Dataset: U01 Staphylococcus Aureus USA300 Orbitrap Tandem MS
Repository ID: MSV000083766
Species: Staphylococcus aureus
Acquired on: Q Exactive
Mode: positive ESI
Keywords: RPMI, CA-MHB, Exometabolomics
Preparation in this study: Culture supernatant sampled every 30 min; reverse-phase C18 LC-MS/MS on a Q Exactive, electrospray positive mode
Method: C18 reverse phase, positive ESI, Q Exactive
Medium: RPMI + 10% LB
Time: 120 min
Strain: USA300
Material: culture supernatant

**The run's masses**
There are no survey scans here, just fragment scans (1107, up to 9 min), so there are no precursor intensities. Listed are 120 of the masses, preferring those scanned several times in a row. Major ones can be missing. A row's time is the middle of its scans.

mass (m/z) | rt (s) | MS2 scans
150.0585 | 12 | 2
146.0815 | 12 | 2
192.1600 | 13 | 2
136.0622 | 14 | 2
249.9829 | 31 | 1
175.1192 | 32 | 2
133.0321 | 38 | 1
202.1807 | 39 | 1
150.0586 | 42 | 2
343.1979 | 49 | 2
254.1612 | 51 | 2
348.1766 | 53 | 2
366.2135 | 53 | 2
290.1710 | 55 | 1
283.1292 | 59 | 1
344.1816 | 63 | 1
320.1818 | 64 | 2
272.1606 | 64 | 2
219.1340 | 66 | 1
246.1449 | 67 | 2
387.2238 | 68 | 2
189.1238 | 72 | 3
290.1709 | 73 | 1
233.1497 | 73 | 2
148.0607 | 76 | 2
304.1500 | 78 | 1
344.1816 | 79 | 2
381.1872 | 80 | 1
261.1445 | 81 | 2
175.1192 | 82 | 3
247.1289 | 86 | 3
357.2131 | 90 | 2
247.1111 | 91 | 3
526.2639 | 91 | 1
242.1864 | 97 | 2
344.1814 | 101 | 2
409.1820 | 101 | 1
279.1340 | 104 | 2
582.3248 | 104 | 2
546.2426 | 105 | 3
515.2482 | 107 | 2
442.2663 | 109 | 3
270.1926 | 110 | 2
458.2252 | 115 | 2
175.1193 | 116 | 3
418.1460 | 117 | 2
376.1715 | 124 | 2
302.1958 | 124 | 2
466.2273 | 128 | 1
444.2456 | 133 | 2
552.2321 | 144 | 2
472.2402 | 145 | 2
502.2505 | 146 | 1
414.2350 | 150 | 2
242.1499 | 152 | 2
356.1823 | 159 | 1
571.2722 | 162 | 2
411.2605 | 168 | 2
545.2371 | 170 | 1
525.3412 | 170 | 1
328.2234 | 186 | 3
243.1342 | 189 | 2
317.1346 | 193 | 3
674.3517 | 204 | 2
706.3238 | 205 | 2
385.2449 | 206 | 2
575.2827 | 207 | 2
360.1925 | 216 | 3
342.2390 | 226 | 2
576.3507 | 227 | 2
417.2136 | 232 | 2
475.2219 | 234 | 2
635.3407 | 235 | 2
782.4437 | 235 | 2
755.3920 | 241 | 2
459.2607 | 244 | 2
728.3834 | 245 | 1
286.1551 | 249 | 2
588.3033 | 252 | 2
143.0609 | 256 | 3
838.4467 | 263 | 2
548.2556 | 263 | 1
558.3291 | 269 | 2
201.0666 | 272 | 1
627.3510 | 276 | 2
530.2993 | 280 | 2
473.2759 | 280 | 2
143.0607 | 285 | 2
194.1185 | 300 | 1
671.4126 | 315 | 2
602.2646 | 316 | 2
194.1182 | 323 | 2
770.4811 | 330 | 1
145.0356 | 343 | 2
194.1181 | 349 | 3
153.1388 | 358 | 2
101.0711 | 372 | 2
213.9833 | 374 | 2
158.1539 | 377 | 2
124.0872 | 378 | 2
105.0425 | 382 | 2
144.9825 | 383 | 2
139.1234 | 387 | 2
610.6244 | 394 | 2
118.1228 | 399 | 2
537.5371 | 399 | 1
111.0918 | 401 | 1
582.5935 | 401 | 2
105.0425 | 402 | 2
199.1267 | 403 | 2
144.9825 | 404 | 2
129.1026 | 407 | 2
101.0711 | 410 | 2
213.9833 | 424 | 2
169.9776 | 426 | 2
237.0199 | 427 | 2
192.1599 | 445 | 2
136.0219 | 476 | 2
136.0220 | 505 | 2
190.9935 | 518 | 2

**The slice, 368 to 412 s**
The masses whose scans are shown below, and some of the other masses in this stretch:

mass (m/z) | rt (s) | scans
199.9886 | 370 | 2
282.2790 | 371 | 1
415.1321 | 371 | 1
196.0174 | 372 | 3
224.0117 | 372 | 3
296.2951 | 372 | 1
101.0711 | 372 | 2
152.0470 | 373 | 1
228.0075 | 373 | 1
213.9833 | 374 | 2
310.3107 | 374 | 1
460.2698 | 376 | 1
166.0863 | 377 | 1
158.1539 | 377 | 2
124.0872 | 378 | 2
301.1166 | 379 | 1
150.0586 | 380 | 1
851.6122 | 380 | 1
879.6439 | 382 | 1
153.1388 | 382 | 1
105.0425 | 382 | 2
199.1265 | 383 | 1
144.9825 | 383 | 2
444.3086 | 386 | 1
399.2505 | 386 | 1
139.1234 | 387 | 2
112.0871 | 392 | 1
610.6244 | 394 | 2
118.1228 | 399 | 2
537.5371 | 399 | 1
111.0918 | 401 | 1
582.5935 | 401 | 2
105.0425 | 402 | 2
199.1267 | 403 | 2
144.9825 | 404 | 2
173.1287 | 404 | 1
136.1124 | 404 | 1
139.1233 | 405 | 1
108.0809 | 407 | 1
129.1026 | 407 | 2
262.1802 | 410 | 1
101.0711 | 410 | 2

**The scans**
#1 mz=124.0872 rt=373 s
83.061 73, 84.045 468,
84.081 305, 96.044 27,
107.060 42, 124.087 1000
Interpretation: Ion C6H10N3+, likely [M+H]+ of C6H9N3; structure open.

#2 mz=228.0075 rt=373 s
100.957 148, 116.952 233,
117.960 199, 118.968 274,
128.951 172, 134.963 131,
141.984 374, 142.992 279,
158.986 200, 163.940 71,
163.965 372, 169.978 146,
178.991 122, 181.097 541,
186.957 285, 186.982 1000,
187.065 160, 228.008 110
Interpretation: Reads as inorganic or metal-containing ion. Confidence 0.80.

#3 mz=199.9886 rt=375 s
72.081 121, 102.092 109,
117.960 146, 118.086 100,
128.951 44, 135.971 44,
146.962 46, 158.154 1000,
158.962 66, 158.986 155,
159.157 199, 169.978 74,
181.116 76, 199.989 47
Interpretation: Reads as inorganic or metal-containing ion. Confidence 0.80.

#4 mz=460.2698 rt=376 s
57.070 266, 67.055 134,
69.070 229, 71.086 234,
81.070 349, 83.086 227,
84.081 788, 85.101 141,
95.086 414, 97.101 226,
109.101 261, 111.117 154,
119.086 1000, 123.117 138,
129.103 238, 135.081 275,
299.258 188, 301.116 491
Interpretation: Best ion formula, uncertain: C26H38NO6+. Confidence 0.57.
Peaks: 135.081 = C9H11O+ | 123.117 = C9H15+ | 119.086 = C9H11+ | 111.117 = C8H15+ | 109.101 = C8H13+ | 97.101 = C7H13+ | 95.086 = C7H11+ | 85.101 = C6H13+ | 84.081 = C5H10N+ | 83.086 = C6H11+ | 81.070 = C6H9+ | 71.086 = C5H11+ | 69.070 = C5H9+ | 67.055 = C5H7+ | 57.070 = C4H9+
Possible structures for C26H37NO6 [M+H]+ (probability): Militarinone A, CCC(C)CC(C)C=C(C)C=CC=CC(=O)c1c(O)c(C2(O)CCC(O)CC2)cn(O)c1=O, p=0.15 | other, p=0.85

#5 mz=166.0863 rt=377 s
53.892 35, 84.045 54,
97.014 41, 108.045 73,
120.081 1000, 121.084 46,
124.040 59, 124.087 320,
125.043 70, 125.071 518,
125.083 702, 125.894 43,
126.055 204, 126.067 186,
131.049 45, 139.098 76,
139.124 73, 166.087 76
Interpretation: Ion C9H12NO2+, likely [M+H]+ of C9H11NO2; structure open.

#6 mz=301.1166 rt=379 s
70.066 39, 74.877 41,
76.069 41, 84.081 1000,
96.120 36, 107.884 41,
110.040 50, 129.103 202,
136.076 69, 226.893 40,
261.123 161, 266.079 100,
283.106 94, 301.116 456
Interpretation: Ion C9H22N2O7P+, likely [M+H]+ of C9H21N2O7P; structure open. A better scan would help confirm this. Confidence 0.71.
Peaks: 301.116 = C9H22N2O7P+ (precursor) | 283.106 = C9H20N2O6P+ (loss of H2O) | 266.079 = C9H17NO6P+ (loss of H2O + NH3) | 136.076 = C8H10NO+ | 129.103 = C6H13N2O+ | 84.081 = C5H10N+
Possible structures for C9H21N2O7P [M+H]+ (probability): NCCCCC(N)C(=O)OCC(O)COP(=O)(O)O (in silico), p=0.11 | other, p=0.89

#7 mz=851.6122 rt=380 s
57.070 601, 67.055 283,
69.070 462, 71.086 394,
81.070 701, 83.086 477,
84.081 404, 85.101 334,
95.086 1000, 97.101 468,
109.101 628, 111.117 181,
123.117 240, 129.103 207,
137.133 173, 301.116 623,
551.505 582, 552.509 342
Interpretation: Best ion formula, uncertain: C44H88N2O11P+. Confidence 0.60.
Peaks: 551.505 = C35H67O4+ | 301.116 = C9H22N2O7P+ | 137.133 = C10H17+ | 129.103 = C6H13N2O+ | 123.117 = C9H15+ | 111.117 = C8H15+ | 109.101 = C8H13+ | 97.101 = C7H13+ | 95.086 = C7H11+ | 85.101 = C6H13+ | 84.081 = C5H10N+ | 83.086 = C6H11+ | 81.070 = C6H9+ | 71.086 = C5H11+ | 69.070 = C5H9+ | 67.055 = C5H7+ | 57.070 = C4H9+
Possible structures for C44H87N2O11P [M+H]+ (probability): CCCCCCCCCCCCCCCCC(=O)OCC(COP(=O)(O)OCC(O)COC(=O)C(N)CCCCN)OC(=O)CCCCCCCCCCCCCC, p=0.15 | CCC(C)CCCCCCCCCCCCC(=O)OCC(COP(=O)(O)OCC(O)COC(=O)C(N)CCCCN)OC(=O)CCCCCCCCCCC(C)CC, p=0.09 | CCCCCCCCCCCCCCCCC(=O)OC(COC(=O)CCCCCCCCCCCCCC)COP(=O)(O)OCC(O)COC(=O)C(N)CCCCN (in silico), p=0.04 | CCCCCCCCCCCCCCCC(=O)OCC(COP(=O)(O)OCC(O)COC(=O)C(N)CCCCN)OC(=O)CCCCCCCCCCCCCCC, p=0.04 | other, p=0.68

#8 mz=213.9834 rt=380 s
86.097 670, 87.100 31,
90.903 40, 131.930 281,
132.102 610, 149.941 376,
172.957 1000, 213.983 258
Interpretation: Reads as inorganic or metal-containing ion. Confidence 0.80.

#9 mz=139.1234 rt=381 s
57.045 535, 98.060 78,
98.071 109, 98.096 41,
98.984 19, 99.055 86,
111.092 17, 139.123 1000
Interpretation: Best ion formula, uncertain: C8H15N2+. Confidence 0.57.
Peaks: 139.123 = C8H15N2+ (precursor) | 98.096 = C6H12N+ (loss of C2H3N) | 57.045 = C2H5N2+ (loss of C6H10)

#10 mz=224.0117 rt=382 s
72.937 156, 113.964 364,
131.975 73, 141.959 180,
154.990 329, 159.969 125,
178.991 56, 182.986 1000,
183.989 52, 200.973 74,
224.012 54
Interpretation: Reads as inorganic or metal-containing ion. Confidence 0.80.

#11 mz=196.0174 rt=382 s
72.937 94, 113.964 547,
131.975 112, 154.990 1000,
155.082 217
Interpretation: Reads as inorganic or metal-containing ion. Confidence 0.80.

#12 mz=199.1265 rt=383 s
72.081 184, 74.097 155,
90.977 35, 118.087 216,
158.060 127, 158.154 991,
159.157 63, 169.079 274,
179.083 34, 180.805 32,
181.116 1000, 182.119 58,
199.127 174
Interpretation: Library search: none. No confident formula. Losses from the precursor: H2O to 181.116. By mass alone: 74.097 C4H12N+, 72.081 C4H10N+.

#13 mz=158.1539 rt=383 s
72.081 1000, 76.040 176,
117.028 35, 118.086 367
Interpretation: Ion C9H20NO+, likely [M+H]+ of C9H19NO; structure open. Confidence 0.71.
Peaks: 72.081 = C4H10N+ (loss of C5H10O)

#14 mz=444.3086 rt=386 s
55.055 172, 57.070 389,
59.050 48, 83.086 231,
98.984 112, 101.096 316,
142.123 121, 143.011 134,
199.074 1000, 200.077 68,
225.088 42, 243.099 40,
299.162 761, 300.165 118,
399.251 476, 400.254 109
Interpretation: Ion C20H47NO7P+, likely [M+NH4]+ of C20H43O7P; structure open. Confidence 0.88. Likely class: Organic phosphoric acids and derivatives.
Peaks: 399.251 = C18H40O7P+ (loss of C2H7N) | 299.162 = C12H28O6P+ | 225.088 = C8H18O5P+ | 199.074 = C6H16O5P+ | 143.011 = C2H8O5P+ | 101.096 = C6H13O+ | 98.984 = H4O4P+ | 83.086 = C6H11+ | 59.050 = C3H7O+ | 57.070 = C4H9+ | 55.055 = C4H7+

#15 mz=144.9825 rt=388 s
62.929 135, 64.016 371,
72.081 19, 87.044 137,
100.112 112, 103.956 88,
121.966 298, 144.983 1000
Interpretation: Best ion formula, uncertain: C5H2N2NaS+. This spectrum alone may not be enough to confirm it. Some main peaks are unassigned, so the spectrum may be mixed.

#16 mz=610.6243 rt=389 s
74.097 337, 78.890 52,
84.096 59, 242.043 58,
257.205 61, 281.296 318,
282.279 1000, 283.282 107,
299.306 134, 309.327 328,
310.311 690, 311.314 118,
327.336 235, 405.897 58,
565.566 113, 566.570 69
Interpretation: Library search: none. Ranked ion formulas (unconfirmed): C38H80N3O2+ 0.83. The first would be C38H79N3O2 as [M+H]+. Assuming C38H80N3O2+: assigned ions: 565.566 C36H73N2O2+, 327.336 C20H43N2O+, 310.311 C20H40NO+, 309.327 C20H41N2+, 299.306 C18H39N2O+, 282.279 C18H36NO+, 281.296 C18H37N2+, 74.097 C4H12N+. Losses from the precursor: C2H7N to 565.566.

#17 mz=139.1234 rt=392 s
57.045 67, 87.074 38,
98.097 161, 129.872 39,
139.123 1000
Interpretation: The ion is C8H15N2+. A better scan would help confirm this. Confidence 0.93.
Peaks: 139.123 = C8H15N2+ (precursor) | 98.097 = C6H12N+ (loss of C2H3N) | 57.045 = C2H5N2+ (loss of C6H10)

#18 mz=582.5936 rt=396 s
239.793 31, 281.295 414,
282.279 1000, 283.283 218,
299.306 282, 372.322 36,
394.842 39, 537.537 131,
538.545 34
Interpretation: [M+NH4]+ of C36H72N2O2; probably N-[2-(hexadecanoylamino)ethyl]octadecanamide, CCCCCCCCCCCCCCCCCC(=O)NCCNC(=O)CCCCCCCCCCCCCCC or a near isomer. Confidence 0.70.
Peaks: 537.537 = C34H69N2O2+ (loss of C2H7N) | 299.306 = C18H39N2O+ | 282.279 = C18H36NO+ | 281.295 = C18H37N2+

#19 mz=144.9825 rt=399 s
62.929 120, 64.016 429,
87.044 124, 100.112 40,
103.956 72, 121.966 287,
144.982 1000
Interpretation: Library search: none. No confident formula.

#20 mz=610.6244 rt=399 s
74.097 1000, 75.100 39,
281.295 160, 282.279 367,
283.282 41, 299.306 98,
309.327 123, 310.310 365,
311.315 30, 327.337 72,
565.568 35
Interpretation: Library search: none. Ranked ion formulas (unconfirmed): C38H80N3O2+ 0.85. The first would be C38H79N3O2 as [M+H]+. Assuming C38H80N3O2+: assigned product ions: 327.337 C20H43N2O+, 310.310 C20H40NO+, 309.327 C20H41N2+, 299.306 C18H39N2O+, 282.279 C18H36NO+, 281.295 C18H37N2+, 74.097 C4H12N+.

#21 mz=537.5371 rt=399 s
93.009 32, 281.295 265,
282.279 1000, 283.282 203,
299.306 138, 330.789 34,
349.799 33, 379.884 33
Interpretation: [M+H]+ of C34H68N2O2; a weak lead is N-[2-(hexadecanoylamino)ethyl]hexadecanamide, CCCCCCCCCCCCCCCC(=O)NCCNC(=O)CCCCCCCCCCCCCCC or something close to it. Confidence 0.67. Likely class: Fatty Acyls.
Peaks: 299.306 = C18H39N2O+ | 282.279 = C18H36NO+ | 281.295 = C18H37N2+

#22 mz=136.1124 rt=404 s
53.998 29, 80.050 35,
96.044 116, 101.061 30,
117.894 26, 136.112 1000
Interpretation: Best ion formula, uncertain: C9H14N+.

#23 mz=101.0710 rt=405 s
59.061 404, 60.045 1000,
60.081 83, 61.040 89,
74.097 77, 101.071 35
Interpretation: Best ion formula, uncertain: C4H9N2O+. Confidence 0.88.
Peaks: 101.071 = C4H9N2O+ (precursor) | 60.045 = C2H6NO+ (loss of C2H3N) | 59.061 = C2H7N2+ (loss of C2H2O)

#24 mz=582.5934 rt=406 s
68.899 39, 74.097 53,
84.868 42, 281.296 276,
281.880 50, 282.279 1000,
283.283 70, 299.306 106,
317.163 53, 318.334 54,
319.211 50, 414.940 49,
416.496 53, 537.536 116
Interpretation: [M+NH4]+ of C36H72N2O2; a weak lead is N-[2-(hexadecanoylamino)ethyl]octadecanamide, CCCCCCCCCCCCCCCCCC(=O)NCCNC(=O)CCCCCCCCCCCCCCC or something close to it. Confidence 0.62.
Peaks: 537.536 = C34H69N2O2+ (loss of C2H7N) | 299.306 = C18H39N2O+ | 282.279 = C18H36NO+ | 281.296 = C18H37N2+ | 74.097 = C4H12N+

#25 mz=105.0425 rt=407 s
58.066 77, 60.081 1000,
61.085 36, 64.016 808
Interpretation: Best ion formula, uncertain: C4H6N2Na+. A better scan would help confirm this.

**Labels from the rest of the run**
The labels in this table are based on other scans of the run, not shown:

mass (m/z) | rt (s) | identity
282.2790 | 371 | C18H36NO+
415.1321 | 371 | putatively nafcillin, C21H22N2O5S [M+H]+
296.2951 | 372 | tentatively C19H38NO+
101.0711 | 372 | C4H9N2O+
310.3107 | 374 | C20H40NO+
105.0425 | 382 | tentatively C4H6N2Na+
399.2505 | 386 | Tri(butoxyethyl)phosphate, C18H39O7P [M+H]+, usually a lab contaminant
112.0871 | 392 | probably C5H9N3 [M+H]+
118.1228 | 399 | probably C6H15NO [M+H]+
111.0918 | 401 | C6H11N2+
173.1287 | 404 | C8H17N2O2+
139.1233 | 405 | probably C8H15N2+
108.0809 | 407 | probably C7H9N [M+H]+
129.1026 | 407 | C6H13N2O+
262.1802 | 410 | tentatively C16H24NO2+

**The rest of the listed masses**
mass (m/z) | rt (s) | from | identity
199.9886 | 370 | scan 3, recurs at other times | probably an inorganic or metal-containing ion (perhaps background, or a peak's tail)
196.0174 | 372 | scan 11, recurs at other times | probably an inorganic or metal-containing ion (perhaps background, or a peak's tail)
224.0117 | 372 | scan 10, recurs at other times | probably an inorganic or metal-containing ion (perhaps background, or a peak's tail)
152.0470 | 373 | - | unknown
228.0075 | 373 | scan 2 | probably an inorganic or metal-containing ion
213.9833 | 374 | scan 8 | probably an inorganic or metal-containing ion
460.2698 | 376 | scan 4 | tentatively C26H38NO6+
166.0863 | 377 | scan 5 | probably C9H11NO2 [M+H]+
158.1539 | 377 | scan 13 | probably C9H19NO [M+H]+
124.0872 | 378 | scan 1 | probably C6H9N3 [M+H]+
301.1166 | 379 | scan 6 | probably C9H21N2O7P [M+H]+
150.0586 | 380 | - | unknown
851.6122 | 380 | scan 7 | tentatively C44H88N2O11P+
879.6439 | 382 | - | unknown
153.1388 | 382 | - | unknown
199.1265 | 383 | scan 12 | unknown
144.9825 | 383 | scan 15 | tentatively C5H2N2NaS+ (the spectrum may be mixed)
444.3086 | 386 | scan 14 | probably C20H43O7P [M+NH4]+
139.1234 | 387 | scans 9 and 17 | tentatively C8H15N2+
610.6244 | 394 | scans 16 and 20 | unknown
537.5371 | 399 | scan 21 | tentatively N-[2-(hexadecanoylamino)ethyl]hexadecanamide or an isomer, C34H68N2O2 [M+H]+, usually a lab contaminant
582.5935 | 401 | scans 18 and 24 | likely N-[2-(hexadecanoylamino)ethyl]octadecanamide or an isomer, C36H72N2O2 [M+NH4]+, usually a lab contaminant
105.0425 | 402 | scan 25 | tentatively C4H6N2Na+
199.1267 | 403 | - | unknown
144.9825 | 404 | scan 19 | unknown
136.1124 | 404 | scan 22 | tentatively C9H14N+
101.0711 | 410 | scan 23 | tentatively C4H9N2O+